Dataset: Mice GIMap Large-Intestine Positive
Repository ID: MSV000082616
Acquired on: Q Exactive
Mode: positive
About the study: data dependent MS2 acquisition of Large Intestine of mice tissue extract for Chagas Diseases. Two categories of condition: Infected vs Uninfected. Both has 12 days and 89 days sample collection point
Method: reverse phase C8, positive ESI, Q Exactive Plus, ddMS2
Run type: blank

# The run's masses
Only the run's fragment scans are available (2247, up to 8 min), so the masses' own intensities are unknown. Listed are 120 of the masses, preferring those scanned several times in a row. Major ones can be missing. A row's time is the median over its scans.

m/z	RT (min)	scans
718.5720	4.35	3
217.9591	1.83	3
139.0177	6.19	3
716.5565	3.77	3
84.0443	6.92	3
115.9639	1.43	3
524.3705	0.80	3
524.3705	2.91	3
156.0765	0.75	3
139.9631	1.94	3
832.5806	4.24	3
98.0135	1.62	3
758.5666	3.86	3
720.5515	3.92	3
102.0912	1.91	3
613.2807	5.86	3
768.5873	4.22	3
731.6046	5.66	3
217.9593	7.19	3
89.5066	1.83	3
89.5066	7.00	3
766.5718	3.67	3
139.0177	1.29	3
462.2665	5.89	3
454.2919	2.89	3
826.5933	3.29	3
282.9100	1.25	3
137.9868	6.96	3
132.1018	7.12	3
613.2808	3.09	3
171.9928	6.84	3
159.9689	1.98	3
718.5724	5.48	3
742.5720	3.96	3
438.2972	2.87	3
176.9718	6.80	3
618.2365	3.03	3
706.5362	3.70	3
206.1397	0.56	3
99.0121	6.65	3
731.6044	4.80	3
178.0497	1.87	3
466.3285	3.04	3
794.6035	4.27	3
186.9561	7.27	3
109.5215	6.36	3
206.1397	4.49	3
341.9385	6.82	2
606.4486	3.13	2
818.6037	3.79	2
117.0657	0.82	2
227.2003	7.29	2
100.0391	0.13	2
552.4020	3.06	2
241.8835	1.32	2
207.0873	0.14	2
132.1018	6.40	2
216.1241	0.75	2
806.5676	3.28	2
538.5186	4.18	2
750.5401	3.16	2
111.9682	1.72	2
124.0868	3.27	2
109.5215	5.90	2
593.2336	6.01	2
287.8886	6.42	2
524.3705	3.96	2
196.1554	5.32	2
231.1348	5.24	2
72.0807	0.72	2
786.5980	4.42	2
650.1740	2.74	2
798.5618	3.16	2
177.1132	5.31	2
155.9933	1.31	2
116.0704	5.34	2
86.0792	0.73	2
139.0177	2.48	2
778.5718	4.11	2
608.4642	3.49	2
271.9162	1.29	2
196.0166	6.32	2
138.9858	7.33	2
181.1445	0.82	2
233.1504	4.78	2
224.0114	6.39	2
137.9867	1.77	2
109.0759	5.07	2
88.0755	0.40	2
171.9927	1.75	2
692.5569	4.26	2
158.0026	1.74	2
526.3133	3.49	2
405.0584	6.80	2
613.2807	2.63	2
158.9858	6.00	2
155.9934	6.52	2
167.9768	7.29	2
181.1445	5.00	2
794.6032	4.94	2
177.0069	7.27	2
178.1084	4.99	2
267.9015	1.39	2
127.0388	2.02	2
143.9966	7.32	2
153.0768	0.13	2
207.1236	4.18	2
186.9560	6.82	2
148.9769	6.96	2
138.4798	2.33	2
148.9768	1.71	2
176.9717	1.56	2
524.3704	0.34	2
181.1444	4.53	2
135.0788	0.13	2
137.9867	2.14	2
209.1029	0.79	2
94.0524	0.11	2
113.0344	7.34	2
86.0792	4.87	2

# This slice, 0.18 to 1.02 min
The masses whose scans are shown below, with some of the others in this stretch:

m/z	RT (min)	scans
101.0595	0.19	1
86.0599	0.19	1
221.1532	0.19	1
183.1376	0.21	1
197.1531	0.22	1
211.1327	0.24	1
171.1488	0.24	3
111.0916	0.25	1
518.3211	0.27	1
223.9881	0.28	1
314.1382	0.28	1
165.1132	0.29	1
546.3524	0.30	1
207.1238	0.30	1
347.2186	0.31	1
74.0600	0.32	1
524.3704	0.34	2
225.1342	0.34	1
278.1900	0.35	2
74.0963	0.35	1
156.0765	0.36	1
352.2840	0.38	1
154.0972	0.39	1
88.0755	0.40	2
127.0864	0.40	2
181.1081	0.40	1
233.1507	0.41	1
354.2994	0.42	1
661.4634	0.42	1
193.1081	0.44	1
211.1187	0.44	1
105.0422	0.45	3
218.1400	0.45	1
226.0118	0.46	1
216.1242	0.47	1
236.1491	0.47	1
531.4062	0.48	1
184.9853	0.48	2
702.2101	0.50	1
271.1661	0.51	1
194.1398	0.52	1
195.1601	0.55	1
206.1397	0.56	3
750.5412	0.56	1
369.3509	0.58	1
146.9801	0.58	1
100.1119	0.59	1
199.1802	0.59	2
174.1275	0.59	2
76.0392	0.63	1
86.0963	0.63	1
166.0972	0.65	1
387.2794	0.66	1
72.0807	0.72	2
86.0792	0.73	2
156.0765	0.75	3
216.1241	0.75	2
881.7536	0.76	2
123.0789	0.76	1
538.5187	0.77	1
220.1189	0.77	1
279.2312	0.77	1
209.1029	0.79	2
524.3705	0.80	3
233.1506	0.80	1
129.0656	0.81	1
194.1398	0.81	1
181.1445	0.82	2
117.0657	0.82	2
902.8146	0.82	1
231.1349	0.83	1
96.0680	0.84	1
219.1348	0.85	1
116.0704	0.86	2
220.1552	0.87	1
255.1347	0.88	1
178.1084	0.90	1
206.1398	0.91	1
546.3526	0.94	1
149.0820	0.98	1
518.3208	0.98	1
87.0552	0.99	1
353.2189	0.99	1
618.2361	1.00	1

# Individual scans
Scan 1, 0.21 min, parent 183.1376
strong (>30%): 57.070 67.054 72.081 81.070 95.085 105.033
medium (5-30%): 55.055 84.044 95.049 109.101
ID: Ion formula C11H19O2+; adduct and structure open. Estimated probability 1.00.
Assigned peaks:
- 109.101 C8H13+ (C3H6O2 lost)
- 95.085 C7H11+ (C4H8O2 lost)
- 95.049 C6H7O+ (C5H12O lost)
- 81.070 C6H9+ (C5H10O2 lost)
- 67.054 C5H7+ (C6H12O2 lost)
- 57.070 C4H9+ (C7H10O2 lost)
- 55.055 C4H7+ (C7H12O2 lost)

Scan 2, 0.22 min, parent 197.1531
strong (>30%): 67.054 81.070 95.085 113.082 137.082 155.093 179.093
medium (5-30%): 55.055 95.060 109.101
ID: Ion formula C12H21O2+; adduct and structure open. Estimated probability 0.99.
Assigned peaks:
- 109.101 C8H13+ (C4H8O2 lost)
- 95.085 C7H11+ (C5H10O2 lost)
- 81.070 C6H9+ (C6H12O2 lost)
- 67.054 C5H7+ (C7H14O2 lost)
- 55.055 C4H7+ (C8H14O2 lost)

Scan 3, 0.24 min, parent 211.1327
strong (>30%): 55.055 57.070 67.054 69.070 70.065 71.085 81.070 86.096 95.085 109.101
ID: Fragments with one fitting formula: 109.101 C8H13+, 95.085 C7H11+, 86.096 C5H12N+, 81.070 C6H9+, 71.085 C5H11+, 69.070 C5H9+, 67.054 C5H7+, 57.070 C4H9+, 55.055 C4H7+. No confident formula. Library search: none.

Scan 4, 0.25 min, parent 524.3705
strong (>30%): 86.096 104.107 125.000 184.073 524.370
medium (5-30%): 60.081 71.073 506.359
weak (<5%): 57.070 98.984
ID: Lipid: LPC 18:0 (C26H54NO7P, [M+H]+).
Assigned peaks:
- 524.370 C26H55NO7P+ precursor
- 506.359 C26H53NO6P+ (H2O lost)
- 184.073 C5H15NO4P+
- 125.000 C2H6O4P+
- 104.107 C5H14NO+
- 86.096 C5H12N+
- 60.081 C3H10N+

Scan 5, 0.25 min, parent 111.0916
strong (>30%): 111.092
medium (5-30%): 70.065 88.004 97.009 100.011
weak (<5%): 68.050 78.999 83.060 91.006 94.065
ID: Ion formula C6H11N2+; adduct and structure open.

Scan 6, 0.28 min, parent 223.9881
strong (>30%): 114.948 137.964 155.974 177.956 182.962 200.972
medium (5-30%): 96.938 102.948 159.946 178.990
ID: Reads as inorganic or metal-containing ion. Estimated probability 0.80.

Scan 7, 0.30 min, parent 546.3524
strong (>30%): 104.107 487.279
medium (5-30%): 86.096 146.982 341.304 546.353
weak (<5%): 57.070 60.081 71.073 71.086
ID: Appears at about the same time as scan 4, and together they fit one molecule, C26H54NO7P, as [M+H]+ there and [M+Na]+ here. That would make the ion C26H54NNaO7P+.
Assigned peaks:
- 546.353 C26H54NNaO7P+ precursor
- 487.279 C23H45NaO7P+ (C3H9N lost)
- 341.304 C21H41O3+
- 146.982 C2H5NaO4P+
- 104.107 C5H14NO+
- 86.096 C5H12N+
- 60.081 C3H10N+
- 57.070 C4H9+

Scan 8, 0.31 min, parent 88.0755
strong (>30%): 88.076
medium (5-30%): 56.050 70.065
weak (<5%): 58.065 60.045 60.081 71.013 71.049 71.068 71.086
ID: Level 3: related to the [M+H-H2O]+ ion of 5-aminopentanoate, NCCCCC(=O)O, with -C (-12.0000 Da). Ion formula C4H10NO+. Treat the relationship as a lead only.
Assigned peaks:
- 88.076 C4H10NO+ precursor
- 71.049 C4H7O+ (NH3 lost)
- 70.065 C4H8N+ (H2O lost)
- 60.081 C3H10N+ (CO lost)
- 60.045 C2H6NO+ (C2H4 lost)
- 58.065 C3H8N+ (CH2O lost)
- 56.050 C3H6N+ (CH4O lost)

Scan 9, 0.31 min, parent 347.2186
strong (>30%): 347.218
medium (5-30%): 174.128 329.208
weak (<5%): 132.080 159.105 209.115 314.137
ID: A weak lead: FA 18:3;O2 methyl ester, C19H32O4, [M+Na]+. This ion alone may not settle the call. Estimated probability 0.56.
Assigned peaks:
- 347.218 C19H32NaO4+ precursor
- 329.208 C19H30NaO3+ (H2O lost)
- 209.115 C10H18NaO3+ (C9H14O lost)

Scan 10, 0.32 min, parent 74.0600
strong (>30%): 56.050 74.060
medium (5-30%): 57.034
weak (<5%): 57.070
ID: Tentatively Aminoacetone, CC(=O)CN (C3H7NO, [M+H]+). Estimated probability 0.52.
Structure candidates for C3H7NO [M+H]+, most likely first:
- Aminoacetone, CC(=O)CN 0.52
- other 0.48
Assigned peaks:
- 74.060 C3H8NO+ precursor
- 57.034 C3H5O+ (NH3 lost)
- 56.050 C3H6N+ (H2O lost)

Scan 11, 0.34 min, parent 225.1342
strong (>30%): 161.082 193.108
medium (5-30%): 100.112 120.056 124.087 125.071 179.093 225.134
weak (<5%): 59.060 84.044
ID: Tentatively COC(CNc1c(C#N)c(C)nn1C)OC (C10H16N4O2, [M+H]+). Estimated probability 0.54.
Structure candidates for C10H16N4O2 [M+H]+, most likely first:
- COC(CNc1c(C#N)c(C)nn1C)OC 0.54
- other 0.46
Assigned peaks:
- 225.134 C10H17N4O2+ precursor
- 193.108 C9H13N4O+ (CH4O lost)
- 179.093 C8H11N4O+ (C2H6O lost)
- 161.082 C8H9N4+
- 125.071 C6H9N2O+ (C4H8N2O lost)
- 124.087 C6H10N3+ (C4H7NO2 lost)
- 120.056 C6H6N3+ (C4H11NO2 lost)
- 100.112 C6H14N+ (C4H3N3O2 lost)
- 84.044 C4H6NO+ (C6H11N3O lost)
- 59.060 C2H7N2+ (C8H10N2O2 lost)

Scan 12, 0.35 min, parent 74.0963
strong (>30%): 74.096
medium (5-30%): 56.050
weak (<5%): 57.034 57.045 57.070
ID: Tentative composition C4H12N+.

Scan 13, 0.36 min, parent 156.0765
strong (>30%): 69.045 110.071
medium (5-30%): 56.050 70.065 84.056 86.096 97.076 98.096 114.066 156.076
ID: Likely formula C6H9N3O2 ([M+H]+, ion C6H10N3O2+). Estimated probability 0.86.
Structure candidates for C6H9N3O2 [M+H]+, most likely first:
- histidine, NC(Cc1c[nH]cn1)C(=O)O 0.11
- 3-(1-Pyrazolyl)-alanine, NC(Cn1cccn1)C(=O)O 0.07
- 2-(pyrazol-1-ylamino)propanoic acid, CC(Nn1cccn1)C(=O)O 0.07
- other 0.75
Assigned peaks:
- 156.076 C6H10N3O2+ precursor
- 114.066 C4H8N3O+ (C2H2O lost)
- 110.071 C5H8N3+ (CH2O2 lost)
- 97.076 C5H9N2+ (CHNO2 lost)
- 84.056 C3H6N3+ (C3H4O2 lost)
- 70.065 C4H8N+ (C2H2N2O2 lost)
- 69.045 C3H5N2+ (C3H5NO2 lost)
- 56.050 C3H6N+ (C3H4N2O2 lost)

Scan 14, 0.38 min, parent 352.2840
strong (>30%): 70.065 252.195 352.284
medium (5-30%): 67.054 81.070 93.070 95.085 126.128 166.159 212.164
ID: Ion formula C21H38NO3+; adduct and structure open. Estimated probability 1.00.
Assigned peaks:
- 352.284 C21H38NO3+ precursor
- 252.195 C15H26NO2+ (C6H12O lost)
- 212.164 C12H22NO2+ (C9H16O lost)
- 166.159 C11H20N+ (C10H18O3 lost)
- 126.128 C8H16N+
- 95.085 C7H11+
- 93.070 C7H9+
- 81.070 C6H9+
- 70.065 C4H8N+
- 67.054 C5H7+

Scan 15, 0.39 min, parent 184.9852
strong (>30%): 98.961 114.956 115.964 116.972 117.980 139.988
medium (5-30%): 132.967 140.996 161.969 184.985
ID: Reads as inorganic or metal-containing ion. Estimated probability 0.80.

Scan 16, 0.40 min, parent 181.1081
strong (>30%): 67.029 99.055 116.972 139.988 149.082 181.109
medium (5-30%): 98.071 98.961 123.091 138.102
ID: Likely formula C8H12N4O ([M+H]+, ion C8H13N4O+). Estimated probability 0.73.
Assigned peaks:
- 181.109 C8H13N4O+ precursor
- 149.082 C7H9N4+ (CH4O lost)
- 138.102 C7H12N3+ (HNCO lost)
- 123.091 C7H11N2+ (CH2N2O lost)
- 99.055 C4H7N2O+ (C4H6N2 lost)
- 98.071 C4H8N3+ (C4H5NO lost)
- 67.029 C3H3N2+ (C5H10N2O lost)

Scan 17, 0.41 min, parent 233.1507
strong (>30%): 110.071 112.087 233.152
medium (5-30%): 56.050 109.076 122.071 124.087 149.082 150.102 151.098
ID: Candidate ion formulas, none certain: C11H17N6+, score 0.74. If C11H17N6+: fragment formulas: 151.098 C7H11N4+, 150.102 C8H12N3+, 149.082 C7H9N4+, 124.087 C6H10N3+, 122.071 C6H8N3+, 112.087 C5H10N3+, 110.071 C5H8N3+, 109.076 C6H9N2+, 56.050 C3H6N+. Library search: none.

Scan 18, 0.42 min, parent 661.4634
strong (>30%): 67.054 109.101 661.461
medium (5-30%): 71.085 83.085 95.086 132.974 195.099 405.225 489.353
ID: Tentative composition C37H66NaO8+.
Assigned peaks:
- 661.461 C37H66NaO8+ precursor
- 489.353 C28H50NaO5+ (C9H16O3 lost)
- 405.225 C21H34NaO6+
- 195.099 C9H16NaO3+
- 109.101 C8H13+
- 95.086 C7H11+
- 83.085 C6H11+
- 71.085 C5H11+
- 67.054 C5H7+

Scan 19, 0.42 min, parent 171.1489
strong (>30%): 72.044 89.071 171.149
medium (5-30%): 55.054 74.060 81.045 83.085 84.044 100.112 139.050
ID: Likely formula C9H18N2O ([M+H]+, ion C9H19N2O+). Estimated probability 0.87.
Structure candidates for C9H18N2O [M+H]+, most likely first:
- 3-Cyclohexyl-1,1-dimethylurea, CN(C)C(=O)NC1CCCCC1 0.27
- other 0.73
Assigned peaks:
- 171.149 C9H19N2O+ precursor
- 100.112 C6H14N+ (C3H5NO lost)
- 89.071 C3H9N2O+ (C6H10 lost)
- 84.044 C4H6NO+ (C5H13N lost)
- 83.085 C6H11+ (C3H8N2O lost)
- 81.045 C4H5N2+
- 74.060 C3H8NO+ (C6H11N lost)
- 72.044 C3H6NO+ (C6H13N lost)
- 55.054 C4H7+ (C5H12N2O lost)

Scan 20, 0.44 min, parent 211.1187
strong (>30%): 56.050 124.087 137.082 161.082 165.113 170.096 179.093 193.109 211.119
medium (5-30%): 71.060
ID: Likely formula C9H14N4O2 ([M+H]+, ion C9H15N4O2+). Estimated probability 0.77.
Assigned peaks:
- 211.119 C9H15N4O2+ precursor
- 193.109 C9H13N4O+ (H2O lost)
- 179.093 C8H11N4O+ (CH4O lost)
- 165.113 C8H13N4+ (CH2O2 lost)
- 161.082 C8H9N4+
- 137.082 C6H9N4+ (C3H6O2 lost)
- 124.087 C6H10N3+ (C3H5NO2 lost)
- 71.060 C3H7N2+ (C6H8N2O2 lost)
- 56.050 C3H6N+ (C6H9N3O2 lost)

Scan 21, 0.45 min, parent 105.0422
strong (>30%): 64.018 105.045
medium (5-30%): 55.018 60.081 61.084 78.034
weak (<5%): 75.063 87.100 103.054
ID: No confident formula. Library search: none.

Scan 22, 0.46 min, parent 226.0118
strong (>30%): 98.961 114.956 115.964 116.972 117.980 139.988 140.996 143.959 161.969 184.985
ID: Reads as inorganic or metal-containing ion. Estimated probability 0.80.

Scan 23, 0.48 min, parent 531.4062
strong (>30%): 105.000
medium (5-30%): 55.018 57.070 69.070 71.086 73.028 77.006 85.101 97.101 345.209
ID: Likely CCCCCCCCCCCCOC(=O)CCSCCC(=O)OCCCCCCC(O)CCCCC or a close isomer (C30H58O5S, [M+H]+). Estimated probability 0.87.
Assigned peaks:
- 345.209 C18H33O4S+ (C12H26O lost)
- 105.000 C3H5O2S+
- 97.101 C7H13+
- 85.101 C6H13+
- 77.006 C2H5OS+
- 73.028 C3H5O2+
- 71.086 C5H11+
- 69.070 C5H9+
- 57.070 C4H9+
- 55.018 C3H3O+

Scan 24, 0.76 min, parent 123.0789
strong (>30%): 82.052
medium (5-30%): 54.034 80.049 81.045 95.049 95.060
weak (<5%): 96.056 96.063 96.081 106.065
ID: Fragments with one fitting formula: 95.060 C5H7N2+, 95.049 C6H7O+, 81.045 C4H5N2+, 80.049 C5H6N+, 54.034 C3H4N+. No confident formula. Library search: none.

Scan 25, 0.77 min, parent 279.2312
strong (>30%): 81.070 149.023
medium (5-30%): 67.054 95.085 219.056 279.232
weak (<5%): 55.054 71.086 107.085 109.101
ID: Ion formula C18H31O2+; adduct and structure open.

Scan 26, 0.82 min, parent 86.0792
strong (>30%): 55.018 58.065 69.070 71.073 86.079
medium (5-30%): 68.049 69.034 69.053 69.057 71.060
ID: Likely formula C4H8N2 ([M+H]+, ion C4H9N2+). The selected precursor is its M+1 isotope peak. Estimated probability 0.90.

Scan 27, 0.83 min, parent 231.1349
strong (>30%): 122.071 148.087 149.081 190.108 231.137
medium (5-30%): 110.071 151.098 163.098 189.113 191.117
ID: Candidate ion formulas, none certain: C11H15N6+, score 0.79. If C11H15N6+: peaks explained: 190.108 C9H12N5+, 189.113 C10H13N4+, 163.098 C8H11N4+, 151.098 C7H11N4+, 149.081 C7H9N4+, 148.087 C8H10N3+, 122.071 C6H8N3+, 110.071 C5H8N3+. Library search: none.

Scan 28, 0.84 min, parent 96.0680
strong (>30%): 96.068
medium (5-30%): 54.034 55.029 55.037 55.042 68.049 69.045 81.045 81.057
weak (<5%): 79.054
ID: Fragments with one fitting formula: 81.045 C4H5N2+, 69.045 C3H5N2+, 68.049 C4H6N+, 55.029 C2H3N2+, 54.034 C3H4N+. No confident formula. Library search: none.

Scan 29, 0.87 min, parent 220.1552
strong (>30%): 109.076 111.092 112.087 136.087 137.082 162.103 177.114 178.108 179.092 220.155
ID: Tentative composition C11H18N5+. Estimated probability 0.52.
Assigned peaks:
- 220.155 C11H18N5+ precursor
- 178.108 C8H12N5+ (C3H6 lost)
- 162.103 C9H12N3+ (C2H6N2 lost)
- 137.082 C6H9N4+ (C5H9N lost)
- 136.087 C7H10N3+ (C4H8N2 lost)
- 112.087 C5H10N3+ (C6H8N2 lost)
- 111.092 C6H11N2+ (C5H7N3 lost)
- 109.076 C6H9N2+ (C5H9N3 lost)

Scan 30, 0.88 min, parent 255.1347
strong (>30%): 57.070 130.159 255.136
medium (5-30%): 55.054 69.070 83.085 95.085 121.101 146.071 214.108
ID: Fragments with one fitting formula: 146.071 C8H8N3+, 121.101 C9H13+, 95.085 C7H11+, 83.085 C6H11+, 69.070 C5H9+, 57.070 C4H9+, 55.054 C4H7+. No confident formula. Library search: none.

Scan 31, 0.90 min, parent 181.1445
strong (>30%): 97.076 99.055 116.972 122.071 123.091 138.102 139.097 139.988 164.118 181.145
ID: Tentative composition C9H17N4+. Estimated probability 0.68.
Assigned peaks:
- 181.145 C9H17N4+ precursor
- 164.118 C9H14N3+ (NH3 lost)
- 139.097 C6H11N4+ (C3H6 lost)
- 138.102 C7H12N3+ (C2H5N lost)
- 123.091 C7H11N2+ (C2H6N2 lost)
- 122.071 C6H8N3+ (C3H9N lost)
- 97.076 C5H9N2+ (C4H8N2 lost)

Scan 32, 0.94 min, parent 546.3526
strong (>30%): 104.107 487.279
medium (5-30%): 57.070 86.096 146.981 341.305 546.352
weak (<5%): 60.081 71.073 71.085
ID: Likely formula C26H54NO7P ([M+Na]+, ion C26H54NNaO7P+). Estimated probability 0.99.
Assigned peaks:
- 546.352 C26H54NNaO7P+ precursor
- 487.279 C23H45NaO7P+ (C3H9N lost)
- 341.305 C21H41O3+
- 146.981 C2H5NaO4P+
- 104.107 C5H14NO+
- 86.096 C5H12N+
- 57.070 C4H9+

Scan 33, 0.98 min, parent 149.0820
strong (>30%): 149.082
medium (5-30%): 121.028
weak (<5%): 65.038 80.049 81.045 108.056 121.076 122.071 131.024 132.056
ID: Ion formula C7H9N4+; adduct and structure open. Estimated probability 0.96.
Assigned peaks:
- 149.082 C7H9N4+ precursor
- 132.056 C7H6N3+ (NH3 lost)
- 122.071 C6H8N3+ (HCN lost)
- 108.056 C5H6N3+ (C2H3N lost)
- 81.045 C4H5N2+ (C3H4N2 lost)
- 80.049 C5H6N+ (C2H3N3 lost)
- 65.038 C5H5+ (C2H4N4 lost)

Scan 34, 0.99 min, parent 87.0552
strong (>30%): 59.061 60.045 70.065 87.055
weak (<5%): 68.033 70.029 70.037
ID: Mass differences fit HCN to 60.045, CO to 59.061. Fragments with one fitting formula: 60.045 C2H6NO+, 59.061 C2H7N2+. No confident formula. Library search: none.

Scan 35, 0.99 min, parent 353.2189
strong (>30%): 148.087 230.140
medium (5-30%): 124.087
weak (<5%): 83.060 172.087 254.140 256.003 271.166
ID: Fragments with one fitting formula: 148.087 C8H10N3+, 124.087 C6H10N3+. No confident formula. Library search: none.

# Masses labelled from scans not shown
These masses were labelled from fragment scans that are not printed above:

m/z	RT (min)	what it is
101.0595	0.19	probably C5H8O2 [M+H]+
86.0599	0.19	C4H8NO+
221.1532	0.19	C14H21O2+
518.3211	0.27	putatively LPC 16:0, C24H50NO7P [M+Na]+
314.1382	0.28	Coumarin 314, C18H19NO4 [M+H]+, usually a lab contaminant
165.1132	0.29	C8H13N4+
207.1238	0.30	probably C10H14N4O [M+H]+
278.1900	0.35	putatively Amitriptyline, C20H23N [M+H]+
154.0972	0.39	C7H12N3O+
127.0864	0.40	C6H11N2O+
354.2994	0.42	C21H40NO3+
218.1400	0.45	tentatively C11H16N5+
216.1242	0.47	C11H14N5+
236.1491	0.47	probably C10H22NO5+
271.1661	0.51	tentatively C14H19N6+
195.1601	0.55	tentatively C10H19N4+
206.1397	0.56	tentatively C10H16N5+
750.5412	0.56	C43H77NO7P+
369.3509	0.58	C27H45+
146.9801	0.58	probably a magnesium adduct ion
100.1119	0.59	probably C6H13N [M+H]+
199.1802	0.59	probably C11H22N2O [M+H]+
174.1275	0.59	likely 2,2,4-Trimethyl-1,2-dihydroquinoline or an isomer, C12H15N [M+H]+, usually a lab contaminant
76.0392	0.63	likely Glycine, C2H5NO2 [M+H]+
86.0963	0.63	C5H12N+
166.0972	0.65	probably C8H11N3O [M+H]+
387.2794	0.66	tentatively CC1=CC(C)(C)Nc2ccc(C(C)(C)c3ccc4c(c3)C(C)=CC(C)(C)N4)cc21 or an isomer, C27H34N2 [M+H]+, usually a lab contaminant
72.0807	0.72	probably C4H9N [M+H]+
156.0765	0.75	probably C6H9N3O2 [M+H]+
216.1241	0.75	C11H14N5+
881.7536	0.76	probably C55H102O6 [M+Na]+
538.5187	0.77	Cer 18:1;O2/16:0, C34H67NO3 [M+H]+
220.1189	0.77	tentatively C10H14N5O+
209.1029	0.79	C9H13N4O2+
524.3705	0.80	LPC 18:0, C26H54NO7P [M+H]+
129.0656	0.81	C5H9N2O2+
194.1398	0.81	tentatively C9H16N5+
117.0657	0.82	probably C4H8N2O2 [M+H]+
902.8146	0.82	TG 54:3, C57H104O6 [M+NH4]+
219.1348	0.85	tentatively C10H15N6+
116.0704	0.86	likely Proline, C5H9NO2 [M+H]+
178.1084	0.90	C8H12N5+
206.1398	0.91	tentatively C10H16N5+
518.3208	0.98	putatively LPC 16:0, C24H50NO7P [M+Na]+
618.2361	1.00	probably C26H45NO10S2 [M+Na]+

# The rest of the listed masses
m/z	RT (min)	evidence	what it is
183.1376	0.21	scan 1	C11H19O2+
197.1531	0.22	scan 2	C12H21O2+
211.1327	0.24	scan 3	not assigned
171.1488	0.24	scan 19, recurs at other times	probably C9H18N2O [M+H]+ (perhaps background, or a peak's tail)
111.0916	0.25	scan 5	probably C6H11N2+
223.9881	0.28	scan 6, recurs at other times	probably an inorganic or metal-containing ion (perhaps background, or a peak's tail)
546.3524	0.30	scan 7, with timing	probably [M+Na]+ of the molecule that gives 524.3704 (LPC 18:0)
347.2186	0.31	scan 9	tentatively FA 18:3;O2 methyl ester, C19H32O4 [M+Na]+
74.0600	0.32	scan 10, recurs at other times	tentatively Aminoacetone, C3H7NO [M+H]+ (perhaps background, or a peak's tail)
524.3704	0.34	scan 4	LPC 18:0, C26H54NO7P [M+H]+
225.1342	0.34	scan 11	tentatively COC(CNc1c(C#N)c(C)nn1C)OC, C10H16N4O2 [M+H]+
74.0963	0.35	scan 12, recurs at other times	tentatively C4H12N+ (perhaps background, or a peak's tail)
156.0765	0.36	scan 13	probably C6H9N3O2 [M+H]+
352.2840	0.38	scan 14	C21H38NO3+
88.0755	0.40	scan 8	C4H10NO+
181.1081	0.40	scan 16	probably C8H12N4O [M+H]+
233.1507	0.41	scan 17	not assigned
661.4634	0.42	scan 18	tentatively C37H66NaO8+
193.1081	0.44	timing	probably [M+H-H2O]+ of the molecule that gives 211.1187 (C9H14N4O2)
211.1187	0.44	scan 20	probably C9H14N4O2 [M+H]+
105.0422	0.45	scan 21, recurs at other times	not assigned (perhaps background, or a peak's tail)
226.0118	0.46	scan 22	probably an inorganic or metal-containing ion
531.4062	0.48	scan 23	likely CCCCCCCCCCCCOC(=O)CCSCCC(=O)OCCCCCCC(O)CCCCC or an isomer, C30H58O5S [M+H]+, usually a lab contaminant
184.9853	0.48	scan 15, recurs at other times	probably an inorganic or metal-containing ion (perhaps background, or a peak's tail)
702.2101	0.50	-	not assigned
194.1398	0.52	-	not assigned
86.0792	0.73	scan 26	perhaps an isotope peak of C4H9N2+
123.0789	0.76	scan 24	not assigned
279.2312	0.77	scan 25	probably C18H31O2+
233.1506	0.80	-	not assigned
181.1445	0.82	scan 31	tentatively C9H17N4+
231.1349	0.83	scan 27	not assigned
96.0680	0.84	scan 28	not assigned
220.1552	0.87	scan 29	tentatively C11H18N5+
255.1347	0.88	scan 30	not assigned
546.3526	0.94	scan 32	probably C26H54NO7P [M+Na]+
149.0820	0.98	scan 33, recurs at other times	C7H9N4+ (perhaps background, or a peak's tail)
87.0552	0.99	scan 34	not assigned
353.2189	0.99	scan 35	not assigned

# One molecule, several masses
- At 0.34 min, 2 masses probably come from one molecule, LPC 18:0 (C26H54NO7P): 524.3704 [M+H]+ and 546.3524 [M+Na]+.
- At 0.44 min, 2 masses probably come from one molecule, C9H14N4O2: 211.1187 [M+H]+ and 193.1081 [M+H-H2O]+.